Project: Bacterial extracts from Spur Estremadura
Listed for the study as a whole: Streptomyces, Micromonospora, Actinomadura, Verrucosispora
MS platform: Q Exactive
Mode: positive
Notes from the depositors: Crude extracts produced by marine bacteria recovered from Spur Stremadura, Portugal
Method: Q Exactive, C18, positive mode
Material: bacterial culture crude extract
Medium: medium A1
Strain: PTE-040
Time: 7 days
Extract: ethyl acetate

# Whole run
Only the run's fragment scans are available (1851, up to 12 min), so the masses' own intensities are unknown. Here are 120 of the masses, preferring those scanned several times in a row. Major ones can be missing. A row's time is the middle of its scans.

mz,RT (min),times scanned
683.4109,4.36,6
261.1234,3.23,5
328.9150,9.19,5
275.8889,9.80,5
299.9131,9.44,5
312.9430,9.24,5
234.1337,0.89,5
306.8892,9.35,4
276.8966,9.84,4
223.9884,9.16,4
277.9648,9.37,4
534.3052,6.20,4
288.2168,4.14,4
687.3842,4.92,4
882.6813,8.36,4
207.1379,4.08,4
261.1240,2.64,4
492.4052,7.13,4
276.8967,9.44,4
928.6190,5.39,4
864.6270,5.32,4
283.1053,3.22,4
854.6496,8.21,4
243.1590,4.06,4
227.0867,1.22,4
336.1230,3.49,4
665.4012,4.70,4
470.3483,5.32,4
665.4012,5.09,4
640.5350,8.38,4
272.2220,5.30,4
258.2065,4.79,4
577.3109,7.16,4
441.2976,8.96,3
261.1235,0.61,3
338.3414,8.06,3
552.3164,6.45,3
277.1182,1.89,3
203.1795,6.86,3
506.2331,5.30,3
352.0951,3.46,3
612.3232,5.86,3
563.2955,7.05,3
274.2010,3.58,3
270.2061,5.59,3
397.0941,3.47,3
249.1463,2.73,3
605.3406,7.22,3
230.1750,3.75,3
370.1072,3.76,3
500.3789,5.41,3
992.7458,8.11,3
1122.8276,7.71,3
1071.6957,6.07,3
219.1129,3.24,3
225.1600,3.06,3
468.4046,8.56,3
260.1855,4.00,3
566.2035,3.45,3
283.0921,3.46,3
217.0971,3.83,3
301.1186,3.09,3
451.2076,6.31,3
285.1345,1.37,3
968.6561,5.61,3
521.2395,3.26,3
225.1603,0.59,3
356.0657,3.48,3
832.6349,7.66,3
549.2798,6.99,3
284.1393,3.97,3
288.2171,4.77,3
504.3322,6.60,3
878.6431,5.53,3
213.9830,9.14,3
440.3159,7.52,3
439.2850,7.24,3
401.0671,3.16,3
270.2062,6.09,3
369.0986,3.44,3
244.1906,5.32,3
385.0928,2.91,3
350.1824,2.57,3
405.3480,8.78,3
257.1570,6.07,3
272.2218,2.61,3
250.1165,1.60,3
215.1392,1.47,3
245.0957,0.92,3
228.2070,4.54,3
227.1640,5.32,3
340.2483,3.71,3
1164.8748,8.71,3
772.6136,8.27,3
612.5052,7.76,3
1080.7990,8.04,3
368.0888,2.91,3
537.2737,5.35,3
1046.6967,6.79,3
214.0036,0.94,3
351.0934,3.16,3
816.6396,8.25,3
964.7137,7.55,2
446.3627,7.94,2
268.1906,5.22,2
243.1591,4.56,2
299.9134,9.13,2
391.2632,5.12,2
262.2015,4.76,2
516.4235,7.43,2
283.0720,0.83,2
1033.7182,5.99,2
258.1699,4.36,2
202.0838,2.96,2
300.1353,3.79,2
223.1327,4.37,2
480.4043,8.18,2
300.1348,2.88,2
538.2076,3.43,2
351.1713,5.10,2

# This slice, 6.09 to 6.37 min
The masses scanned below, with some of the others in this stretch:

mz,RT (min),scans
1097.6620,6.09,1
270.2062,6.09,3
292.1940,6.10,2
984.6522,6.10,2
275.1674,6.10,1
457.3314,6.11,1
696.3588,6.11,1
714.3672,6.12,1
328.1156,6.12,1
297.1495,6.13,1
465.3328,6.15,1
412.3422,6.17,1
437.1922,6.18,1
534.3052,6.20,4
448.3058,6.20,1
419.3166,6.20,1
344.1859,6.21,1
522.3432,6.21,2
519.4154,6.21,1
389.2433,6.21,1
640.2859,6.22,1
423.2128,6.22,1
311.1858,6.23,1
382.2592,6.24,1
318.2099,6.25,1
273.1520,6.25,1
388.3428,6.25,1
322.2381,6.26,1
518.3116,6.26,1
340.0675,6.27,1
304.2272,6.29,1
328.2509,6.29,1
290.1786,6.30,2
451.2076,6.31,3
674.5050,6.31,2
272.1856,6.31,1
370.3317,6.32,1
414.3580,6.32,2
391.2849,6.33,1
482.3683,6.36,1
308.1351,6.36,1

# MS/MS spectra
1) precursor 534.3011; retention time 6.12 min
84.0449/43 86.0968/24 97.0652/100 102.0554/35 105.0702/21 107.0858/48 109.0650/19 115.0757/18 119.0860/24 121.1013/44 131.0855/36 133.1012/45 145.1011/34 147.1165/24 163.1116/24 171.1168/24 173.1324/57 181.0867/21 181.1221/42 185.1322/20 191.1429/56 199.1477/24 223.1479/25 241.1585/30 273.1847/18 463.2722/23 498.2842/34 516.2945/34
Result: By mass alone: 173.1324 C13H17+, 171.1168 C13H15+, 163.1116 C11H15O+, 147.1165 C11H15+, 145.1011 C11H13+, 133.1012 C10H13+, 131.0855 C10H11+, 121.1013 C9H13+, 119.0860 C9H11+, 115.0757 C6H11O2+, 109.0650 C7H9O+, 107.0858 C8H11+, 105.0702 C8H9+, 102.0554 C4H8NO2+, 97.0652 C6H9O+, 86.0968 C5H12N+, 84.0449 C4H6NO+. Commonly read as 86.0968 (leucine or isoleucine immonium), 84.0449 (glutamate or glutamine fragment), though other structures fit. Candidate ion formulas, none certain: C36H40NO3+, score 0.15.

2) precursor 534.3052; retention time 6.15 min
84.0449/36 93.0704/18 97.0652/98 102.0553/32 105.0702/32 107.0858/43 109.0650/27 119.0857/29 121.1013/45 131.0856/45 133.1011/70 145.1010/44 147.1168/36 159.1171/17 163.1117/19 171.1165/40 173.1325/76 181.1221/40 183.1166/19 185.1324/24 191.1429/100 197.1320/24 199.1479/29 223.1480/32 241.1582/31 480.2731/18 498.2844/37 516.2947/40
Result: Best ion formula, uncertain: C29H44NO8+. This scan alone may not settle the call. Estimated probability 0.90.
Fragment ions: m/z 516.2947 C29H42NO7+ loss of H2O; m/z 498.2844 C29H40NO6+ loss of 2 H2O; m/z 480.2731 C29H38NO5+ loss of 3 H2O; m/z 241.1582 C17H21O+; m/z 223.1480 C17H19+; m/z 199.1479 C15H19+; m/z 197.1320 C15H17+; m/z 191.1429 C13H19O+; m/z 185.1324 C14H17+; m/z 183.1166 C14H15+; m/z 181.1221 C11H17O2+; m/z 173.1325 C13H17+; m/z 171.1165 C13H15+; m/z 163.1117 C11H15O+; m/z 159.1171 C12H15+; m/z 147.1168 C11H15+; m/z 145.1010 C11H13+; m/z 133.1011 C10H13+; m/z 131.0856 C10H11+; m/z 121.1013 C9H13+; m/z 119.0857 C9H11+; m/z 109.0650 C7H9O+; m/z 107.0858 C8H11+; m/z 105.0702 C8H9+; m/z 102.0553 C4H8NO2+; m/z 97.0652 C6H9O+; m/z 93.0704 C7H9+; m/z 84.0449 C4H6NO+

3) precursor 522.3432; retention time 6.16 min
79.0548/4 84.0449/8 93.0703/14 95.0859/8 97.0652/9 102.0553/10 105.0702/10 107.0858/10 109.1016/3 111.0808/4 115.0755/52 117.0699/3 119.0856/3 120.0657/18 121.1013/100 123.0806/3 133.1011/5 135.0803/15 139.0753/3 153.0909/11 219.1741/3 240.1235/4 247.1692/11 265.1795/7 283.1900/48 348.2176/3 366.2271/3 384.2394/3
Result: Best ion formula, uncertain: C29H48NO7+. Estimated probability 0.77.
Fragment ions: m/z 283.1900 C16H27O4+; m/z 265.1795 C16H25O3+; m/z 247.1692 C16H23O2+; m/z 153.0909 C9H13O2+; m/z 135.0803 C9H11O+; m/z 133.1011 C10H13+; m/z 121.1013 C9H13+; m/z 120.0657 C4H10NO3+; m/z 115.0755 C6H11O2+; m/z 107.0858 C8H11+; m/z 105.0702 C8H9+; m/z 102.0553 C4H8NO2+; m/z 97.0652 C6H9O+; m/z 95.0859 C7H11+; m/z 93.0703 C7H9+; m/z 84.0449 C4H6NO+; m/z 79.0548 C6H7+

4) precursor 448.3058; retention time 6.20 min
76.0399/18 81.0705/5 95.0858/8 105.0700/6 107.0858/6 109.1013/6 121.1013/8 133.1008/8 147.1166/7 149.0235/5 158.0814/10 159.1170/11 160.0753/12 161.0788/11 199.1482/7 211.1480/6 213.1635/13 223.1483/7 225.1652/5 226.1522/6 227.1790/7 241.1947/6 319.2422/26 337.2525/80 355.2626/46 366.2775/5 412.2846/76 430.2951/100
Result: Ion formula C26H42NO5+; adduct and structure open. Estimated probability 1.00. Class: Steroids and steroid derivatives.
Fragment ions: m/z 430.2951 C26H40NO4+ loss of H2O; m/z 412.2846 C26H38NO3+ loss of 2 H2O; m/z 355.2626 C24H35O2+ loss of C2H7NO3; m/z 337.2525 C24H33O+; m/z 319.2422 C24H31+; m/z 241.1947 C18H25+; m/z 227.1790 C17H23+; m/z 223.1483 C17H19+; m/z 213.1635 C16H21+; m/z 211.1480 C16H19+; m/z 199.1482 C15H19+; m/z 160.0753 C10H10NO+; m/z 159.1170 C12H15+; m/z 158.0814 C7H12NO3+; m/z 149.0235 C8H5O3+; m/z 147.1166 C11H15+; m/z 133.1008 C10H13+; m/z 121.1013 C9H13+; m/z 109.1013 C8H13+; m/z 107.0858 C8H11+; m/z 105.0700 C8H9+; m/z 95.0858 C7H11+; m/z 81.0705 C6H9+; m/z 76.0399 C2H6NO2+

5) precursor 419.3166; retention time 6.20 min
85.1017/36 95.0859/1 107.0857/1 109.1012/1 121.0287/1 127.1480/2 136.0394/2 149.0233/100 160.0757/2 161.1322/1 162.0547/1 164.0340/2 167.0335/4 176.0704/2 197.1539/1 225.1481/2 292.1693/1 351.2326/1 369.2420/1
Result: Likely formula C26H42O4 ([M+H]+, ion C26H43O4+). Estimated probability 0.98. Class: Benzene and substituted derivatives.
Fragment ions: m/z 149.0233 C8H5O3+; m/z 85.1017 C6H13+

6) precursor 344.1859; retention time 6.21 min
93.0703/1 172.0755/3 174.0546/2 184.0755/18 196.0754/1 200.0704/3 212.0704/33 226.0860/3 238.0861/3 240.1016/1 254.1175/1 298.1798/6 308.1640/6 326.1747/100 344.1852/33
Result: Ion formula C20H26NO4+; adduct and structure open. Estimated probability 1.00.
Fragment ions: m/z 344.1852 C20H26NO4+ precursor; m/z 326.1747 C20H24NO3+ loss of H2O; m/z 308.1640 C20H22NO2+ loss of 2 H2O; m/z 298.1798 C19H24NO2+ loss of CH2O2; m/z 212.0704 C13H10NO2+; m/z 184.0755 C12H10NO+

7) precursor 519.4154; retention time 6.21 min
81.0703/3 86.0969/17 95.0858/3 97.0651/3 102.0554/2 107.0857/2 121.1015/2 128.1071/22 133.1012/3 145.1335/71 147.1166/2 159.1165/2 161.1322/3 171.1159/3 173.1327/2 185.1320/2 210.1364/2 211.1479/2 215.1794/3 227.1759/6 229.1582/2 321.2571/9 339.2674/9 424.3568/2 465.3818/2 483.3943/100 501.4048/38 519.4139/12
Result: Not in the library, but it fragments like a known compound (CC(CCC(=O)N1CCNCC1)C1CCC2C3CCC4CC(O)CCC4(C)C3CC(O)C12C) offset by +58.0419 = +C3H6O. That gives C31H54N2O4 ([M+H]+). Treat the relationship as a lead only.
Fragment ions: m/z 519.4139 C31H55N2O4+ precursor; m/z 501.4048 C31H53N2O3+ loss of H2O; m/z 483.3943 C31H51N2O2+ loss of 2 H2O; m/z 229.1582 C16H21O+; m/z 227.1759 C12H23N2O2+; m/z 215.1794 C16H23+; m/z 211.1479 C16H19+; m/z 173.1327 C13H17+; m/z 161.1322 C12H17+; m/z 159.1165 C12H15+; m/z 147.1166 C11H15+; m/z 145.1335 C7H17N2O+; m/z 121.1015 C9H13+; m/z 107.0857 C8H11+; m/z 95.0858 C7H11+

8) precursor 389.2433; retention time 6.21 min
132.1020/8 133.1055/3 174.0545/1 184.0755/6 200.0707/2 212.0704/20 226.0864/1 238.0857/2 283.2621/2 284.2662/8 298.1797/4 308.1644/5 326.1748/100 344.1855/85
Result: Mass differences fit C2H7N to 344.1855. Candidate ion formulas, none certain: C22H33N2O4+, score 0.89. The first would be C22H32N2O4 as [M+H]+. If C22H33N2O4+: assigned ions: 344.1855 C20H26NO4+, 326.1748 C20H24NO3+, 308.1644 C20H22NO2+, 298.1797 C19H24NO2+, 212.0704 C13H10NO2+, 184.0755 C12H10NO+, 132.1020 C6H14NO2+.

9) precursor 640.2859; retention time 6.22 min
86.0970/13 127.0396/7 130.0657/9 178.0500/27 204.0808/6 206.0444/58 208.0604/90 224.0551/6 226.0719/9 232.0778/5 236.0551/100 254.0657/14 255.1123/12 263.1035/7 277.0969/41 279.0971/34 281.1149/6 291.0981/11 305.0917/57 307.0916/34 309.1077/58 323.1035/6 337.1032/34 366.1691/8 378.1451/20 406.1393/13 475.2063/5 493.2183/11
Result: By mass alone: 130.0657 C9H8N+, 86.0970 C5H12N+. Candidate ion formulas, none certain: C33H42N3O10+, score 0.14.

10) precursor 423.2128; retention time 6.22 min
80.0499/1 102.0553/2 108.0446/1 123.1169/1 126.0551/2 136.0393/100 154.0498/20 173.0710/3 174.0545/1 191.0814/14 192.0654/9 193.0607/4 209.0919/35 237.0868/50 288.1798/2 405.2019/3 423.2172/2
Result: Likely formula C21H30N2O7 ([M+H]+, ion C21H31N2O7+). Estimated probability 0.99. Class: Carboxylic acids and derivatives.
Fragment ions: m/z 423.2172 C21H31N2O7+ precursor; m/z 237.0868 C11H13N2O4+; m/z 209.0919 C10H13N2O3+; m/z 193.0607 C9H9N2O3+; m/z 192.0654 C10H10NO3+; m/z 191.0814 C10H11N2O2+; m/z 154.0498 C7H8NO3+; m/z 136.0393 C7H6NO2+

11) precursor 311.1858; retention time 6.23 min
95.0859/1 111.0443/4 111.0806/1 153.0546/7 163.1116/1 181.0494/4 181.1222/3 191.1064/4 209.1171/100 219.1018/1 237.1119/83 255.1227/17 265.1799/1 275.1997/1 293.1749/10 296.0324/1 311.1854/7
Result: Likely formula C17H26O5 ([M+H]+, ion C17H27O5+). Estimated probability 0.83.
Fragment ions: m/z 311.1854 C17H27O5+ precursor; m/z 293.1749 C17H25O4+ loss of H2O; m/z 255.1227 C13H19O5+ loss of C4H8; m/z 237.1119 C13H17O4+ loss of C4H10O; m/z 209.1171 C12H17O3+; m/z 191.1064 C12H15O2+; m/z 181.0494 C9H9O4+; m/z 153.0546 C8H9O3+

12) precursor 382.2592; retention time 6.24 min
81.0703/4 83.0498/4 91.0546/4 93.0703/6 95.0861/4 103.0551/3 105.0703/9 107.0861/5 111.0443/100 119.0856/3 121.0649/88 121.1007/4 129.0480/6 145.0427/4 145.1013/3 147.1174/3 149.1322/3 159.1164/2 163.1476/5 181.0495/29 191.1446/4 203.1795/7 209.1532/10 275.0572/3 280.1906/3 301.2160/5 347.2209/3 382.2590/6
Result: Best ion formula, uncertain: C21H36NO5+. Estimated probability 0.87.
Fragment ions: m/z 382.2590 C21H36NO5+ precursor; m/z 301.2160 C20H29O2+; m/z 209.1532 C13H21O2+; m/z 203.1795 C15H23+; m/z 181.0495 C9H9O4+; m/z 163.1476 C12H19+; m/z 121.0649 C8H9O+; m/z 111.0443 C6H7O2+; m/z 107.0861 C8H11+; m/z 105.0703 C8H9+; m/z 95.0861 C7H11+; m/z 93.0703 C7H9+; m/z 91.0546 C7H7+; m/z 81.0703 C6H9+

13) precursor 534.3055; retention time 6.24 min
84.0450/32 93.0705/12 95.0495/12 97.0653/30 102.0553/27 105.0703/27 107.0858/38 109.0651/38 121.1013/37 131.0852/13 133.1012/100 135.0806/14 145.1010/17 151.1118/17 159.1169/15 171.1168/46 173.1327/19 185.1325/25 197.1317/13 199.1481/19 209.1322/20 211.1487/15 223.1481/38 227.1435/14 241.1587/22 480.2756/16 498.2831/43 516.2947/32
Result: Ion formula C29H44NO8+; adduct and structure open. Estimated probability 0.93.
Fragment ions: m/z 516.2947 C29H42NO7+ loss of H2O; m/z 498.2831 C29H40NO6+ loss of 2 H2O; m/z 480.2756 C29H38NO5+ loss of 3 H2O; m/z 241.1587 C17H21O+; m/z 227.1435 C16H19O+; m/z 223.1481 C17H19+; m/z 211.1487 C16H19+; m/z 209.1322 C16H17+; m/z 199.1481 C15H19+; m/z 197.1317 C15H17+; m/z 185.1325 C14H17+; m/z 173.1327 C13H17+; m/z 171.1168 C13H15+; m/z 159.1169 C12H15+; m/z 151.1118 C10H15O+; m/z 145.1010 C11H13+; m/z 135.0806 C9H11O+; m/z 133.1012 C10H13+; m/z 131.0852 C10H11+; m/z 121.1013 C9H13+; m/z 109.0651 C7H9O+; m/z 107.0858 C8H11+; m/z 105.0703 C8H9+; m/z 102.0553 C4H8NO2+; m/z 97.0653 C6H9O+; m/z 95.0495 C6H7O+; m/z 93.0705 C7H9+; m/z 84.0450 C4H6NO+

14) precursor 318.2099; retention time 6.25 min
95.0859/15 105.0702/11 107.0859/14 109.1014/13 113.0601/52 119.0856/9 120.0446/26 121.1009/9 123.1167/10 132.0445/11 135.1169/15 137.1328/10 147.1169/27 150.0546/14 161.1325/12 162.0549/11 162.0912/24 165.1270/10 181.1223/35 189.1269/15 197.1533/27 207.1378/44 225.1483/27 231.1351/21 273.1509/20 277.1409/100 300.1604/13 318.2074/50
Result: Mass differences fit C2H7N to 273.1509. By mass alone: 137.1328 C10H17+, 123.1167 C9H15+, 113.0601 C6H9O2+, 109.1014 C8H13+, 107.0859 C8H11+, 105.0702 C8H9+, 95.0859 C7H11+.

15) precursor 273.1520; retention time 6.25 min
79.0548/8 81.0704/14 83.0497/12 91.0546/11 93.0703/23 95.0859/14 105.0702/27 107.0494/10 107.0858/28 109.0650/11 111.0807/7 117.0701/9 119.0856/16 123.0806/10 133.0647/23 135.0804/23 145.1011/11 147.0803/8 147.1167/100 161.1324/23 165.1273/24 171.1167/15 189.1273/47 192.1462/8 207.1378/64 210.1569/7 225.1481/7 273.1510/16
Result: Best ion formula, uncertain: C14H25O3S+. Estimated probability 0.63.
Fragment ions: m/z 273.1510 C14H25O3S+ precursor; m/z 225.1481 C13H21O3+ loss of CH4S; m/z 207.1378 C13H19O2+; m/z 189.1273 C13H17O+; m/z 171.1167 C13H15+; m/z 165.1273 C11H17O+; m/z 161.1324 C12H17+; m/z 147.1167 C11H15+; m/z 147.0803 C10H11O+; m/z 145.1011 C11H13+; m/z 135.0804 C9H11O+; m/z 133.0647 C9H9O+; m/z 123.0806 C8H11O+; m/z 119.0856 C9H11+; m/z 117.0701 C9H9+; m/z 111.0807 C7H11O+; m/z 109.0650 C7H9O+; m/z 107.0858 C8H11+; m/z 107.0494 C7H7O+; m/z 105.0702 C8H9+; m/z 95.0859 C7H11+; m/z 93.0703 C7H9+; m/z 91.0546 C7H7+; m/z 83.0497 C5H7O+; m/z 81.0704 C6H9+; m/z 79.0548 C6H7+

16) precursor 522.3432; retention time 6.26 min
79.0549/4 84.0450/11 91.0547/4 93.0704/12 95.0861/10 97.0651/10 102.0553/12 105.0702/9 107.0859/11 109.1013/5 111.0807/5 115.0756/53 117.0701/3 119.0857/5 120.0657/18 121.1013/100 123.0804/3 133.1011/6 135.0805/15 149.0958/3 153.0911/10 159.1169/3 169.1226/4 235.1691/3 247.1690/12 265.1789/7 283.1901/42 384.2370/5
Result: Best ion formula, uncertain: C29H48NO7+. Estimated probability 0.77.
Fragment ions: m/z 384.2370 C20H34NO6+; m/z 283.1901 C16H27O4+; m/z 265.1789 C16H25O3+; m/z 247.1690 C16H23O2+; m/z 153.0911 C9H13O2+; m/z 135.0805 C9H11O+; m/z 133.1011 C10H13+; m/z 121.1013 C9H13+; m/z 120.0657 C4H10NO3+; m/z 119.0857 C9H11+; m/z 115.0756 C6H11O2+; m/z 111.0807 C7H11O+; m/z 109.1013 C8H13+; m/z 107.0859 C8H11+; m/z 105.0702 C8H9+; m/z 102.0553 C4H8NO2+; m/z 97.0651 C6H9O+; m/z 95.0861 C7H11+; m/z 93.0704 C7H9+; m/z 91.0547 C7H7+; m/z 84.0450 C4H6NO+

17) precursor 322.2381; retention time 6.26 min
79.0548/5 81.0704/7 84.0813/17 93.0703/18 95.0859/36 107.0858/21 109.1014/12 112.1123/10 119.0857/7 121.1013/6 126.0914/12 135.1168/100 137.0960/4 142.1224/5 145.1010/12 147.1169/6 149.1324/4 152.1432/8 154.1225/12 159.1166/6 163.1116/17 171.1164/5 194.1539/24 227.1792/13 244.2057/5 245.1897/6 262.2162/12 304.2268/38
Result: Ion formula C19H32NO3+; adduct and structure open. Estimated probability 0.96.
Fragment ions: m/z 304.2268 C19H30NO2+ loss of H2O; m/z 262.2162 C17H28NO+ loss of C2H4O2; m/z 245.1897 C17H25O+ loss of C2H7NO2; m/z 244.2057 C17H26N+ loss of C2H6O3; m/z 227.1792 C17H23+; m/z 194.1539 C12H20NO+; m/z 171.1164 C13H15+; m/z 163.1116 C11H15O+; m/z 159.1166 C12H15+; m/z 154.1225 C9H16NO+; m/z 152.1432 C10H18N+; m/z 149.1324 C11H17+; m/z 147.1169 C11H15+; m/z 145.1010 C11H13+; m/z 142.1224 C8H16NO+; m/z 137.0960 C9H13O+; m/z 135.1168 C10H15+; m/z 126.0914 C7H12NO+; m/z 121.1013 C9H13+; m/z 119.0857 C9H11+; m/z 112.1123 C7H14N+; m/z 109.1014 C8H13+; m/z 107.0858 C8H11+; m/z 95.0859 C7H11+; m/z 93.0703 C7H9+; m/z 84.0813 C5H10N+; m/z 81.0704 C6H9+; m/z 79.0548 C6H7+

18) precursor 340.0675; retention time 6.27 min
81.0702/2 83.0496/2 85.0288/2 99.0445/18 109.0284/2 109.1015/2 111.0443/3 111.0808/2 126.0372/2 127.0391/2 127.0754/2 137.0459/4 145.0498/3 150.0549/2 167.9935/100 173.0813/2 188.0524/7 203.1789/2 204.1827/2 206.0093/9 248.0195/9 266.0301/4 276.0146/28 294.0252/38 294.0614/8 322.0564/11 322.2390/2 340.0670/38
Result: Likely formula C15H17NO4S2 ([M+H]+, ion C15H18NO4S2+). Estimated probability 0.99. Class: Benzothiazoles.
Fragment ions: m/z 340.0670 C15H18NO4S2+ precursor; m/z 322.0564 C15H16NO3S2+ loss of H2O; m/z 294.0614 C14H16NO2S2+ loss of CH2O2; m/z 294.0252 C13H12NO3S2+ loss of C2H6O; m/z 276.0146 C13H10NO2S2+; m/z 266.0301 C12H12NO2S2+ loss of C3H6O2; m/z 248.0195 C12H10NOS2+ loss of C3H8O3; m/z 206.0093 C10H8NS2+; m/z 188.0524 C11H10NS+; m/z 167.9935 C7H6NS2+; m/z 137.0459 C5H13S2+; m/z 99.0445 C5H7O2+

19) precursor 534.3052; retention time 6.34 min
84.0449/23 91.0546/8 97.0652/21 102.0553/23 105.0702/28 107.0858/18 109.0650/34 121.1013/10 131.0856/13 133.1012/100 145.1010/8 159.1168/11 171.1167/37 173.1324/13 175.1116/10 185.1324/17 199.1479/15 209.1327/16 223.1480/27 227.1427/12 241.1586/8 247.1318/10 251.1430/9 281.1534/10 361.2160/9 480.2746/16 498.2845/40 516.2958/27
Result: Ion formula C29H44NO8+; adduct and structure open. Estimated probability 0.93.
Fragment ions: m/z 516.2958 C29H42NO7+ loss of H2O; m/z 498.2845 C29H40NO6+ loss of 2 H2O; m/z 480.2746 C29H38NO5+ loss of 3 H2O; m/z 281.1534 C19H21O2+; m/z 251.1430 C18H19O+; m/z 241.1586 C17H21O+; m/z 227.1427 C16H19O+; m/z 223.1480 C17H19+; m/z 209.1327 C16H17+; m/z 199.1479 C15H19+; m/z 185.1324 C14H17+; m/z 175.1116 C12H15O+; m/z 173.1324 C13H17+; m/z 171.1167 C13H15+; m/z 159.1168 C12H15+; m/z 145.1010 C11H13+; m/z 133.1012 C10H13+; m/z 131.0856 C10H11+; m/z 121.1013 C9H13+; m/z 109.0650 C7H9O+; m/z 107.0858 C8H11+; m/z 105.0702 C8H9+; m/z 102.0553 C4H8NO2+; m/z 97.0652 C6H9O+; m/z 91.0546 C7H7+; m/z 84.0449 C4H6NO+

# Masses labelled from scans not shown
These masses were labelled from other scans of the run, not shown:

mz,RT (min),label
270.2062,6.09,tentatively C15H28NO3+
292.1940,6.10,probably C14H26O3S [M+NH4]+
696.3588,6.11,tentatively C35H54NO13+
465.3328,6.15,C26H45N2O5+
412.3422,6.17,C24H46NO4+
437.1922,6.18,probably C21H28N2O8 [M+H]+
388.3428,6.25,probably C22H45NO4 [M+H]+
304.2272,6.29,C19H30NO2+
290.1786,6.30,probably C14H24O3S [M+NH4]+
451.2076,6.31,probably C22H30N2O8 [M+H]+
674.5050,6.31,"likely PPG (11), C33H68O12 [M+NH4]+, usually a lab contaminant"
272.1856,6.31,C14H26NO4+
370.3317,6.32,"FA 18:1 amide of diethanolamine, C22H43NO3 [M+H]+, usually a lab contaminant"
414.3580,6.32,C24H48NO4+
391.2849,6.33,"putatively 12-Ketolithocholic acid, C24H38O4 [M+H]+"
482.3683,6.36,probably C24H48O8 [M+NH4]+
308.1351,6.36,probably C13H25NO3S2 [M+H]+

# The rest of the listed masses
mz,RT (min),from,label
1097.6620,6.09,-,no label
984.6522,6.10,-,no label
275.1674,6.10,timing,probably [M+H]+ of the molecule that gives 292.1940 (C14H26O3S)
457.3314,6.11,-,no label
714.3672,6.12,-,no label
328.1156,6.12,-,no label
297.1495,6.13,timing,probably [M+Na]+ of the molecule that gives 292.1940 (C14H26O3S)
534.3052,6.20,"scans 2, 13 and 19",tentatively C29H44NO8+
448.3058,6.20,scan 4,C26H42NO5+
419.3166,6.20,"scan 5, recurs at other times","probably C26H42O4 [M+H]+ (perhaps background, or a peak's tail)"
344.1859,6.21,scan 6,C20H26NO4+
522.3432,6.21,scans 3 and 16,tentatively C29H48NO7+
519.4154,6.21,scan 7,probably C31H54N2O4 [M+H]+
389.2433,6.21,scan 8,no label
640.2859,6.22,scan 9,no label
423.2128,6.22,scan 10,probably C21H30N2O7 [M+H]+
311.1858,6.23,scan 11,probably C17H26O5 [M+H]+
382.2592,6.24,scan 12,tentatively C21H36NO5+
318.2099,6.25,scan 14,no label
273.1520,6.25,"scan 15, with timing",probably [M+H]+ of the molecule that gives 290.1786 (C14H24O3S)
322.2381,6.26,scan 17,C19H32NO3+
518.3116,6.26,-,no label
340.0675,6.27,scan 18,probably C15H17NO4S2 [M+H]+
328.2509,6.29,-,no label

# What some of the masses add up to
- At 6.10 min, 3 masses probably come from one molecule, C14H26O3S: 292.1940 [M+NH4]+, 275.1674 [M+H]+ and 297.1495 [M+Na]+.
- At 6.30 min, 2 masses probably come from one molecule, C14H24O3S: 290.1786 [M+NH4]+ and 273.1520 [M+H]+.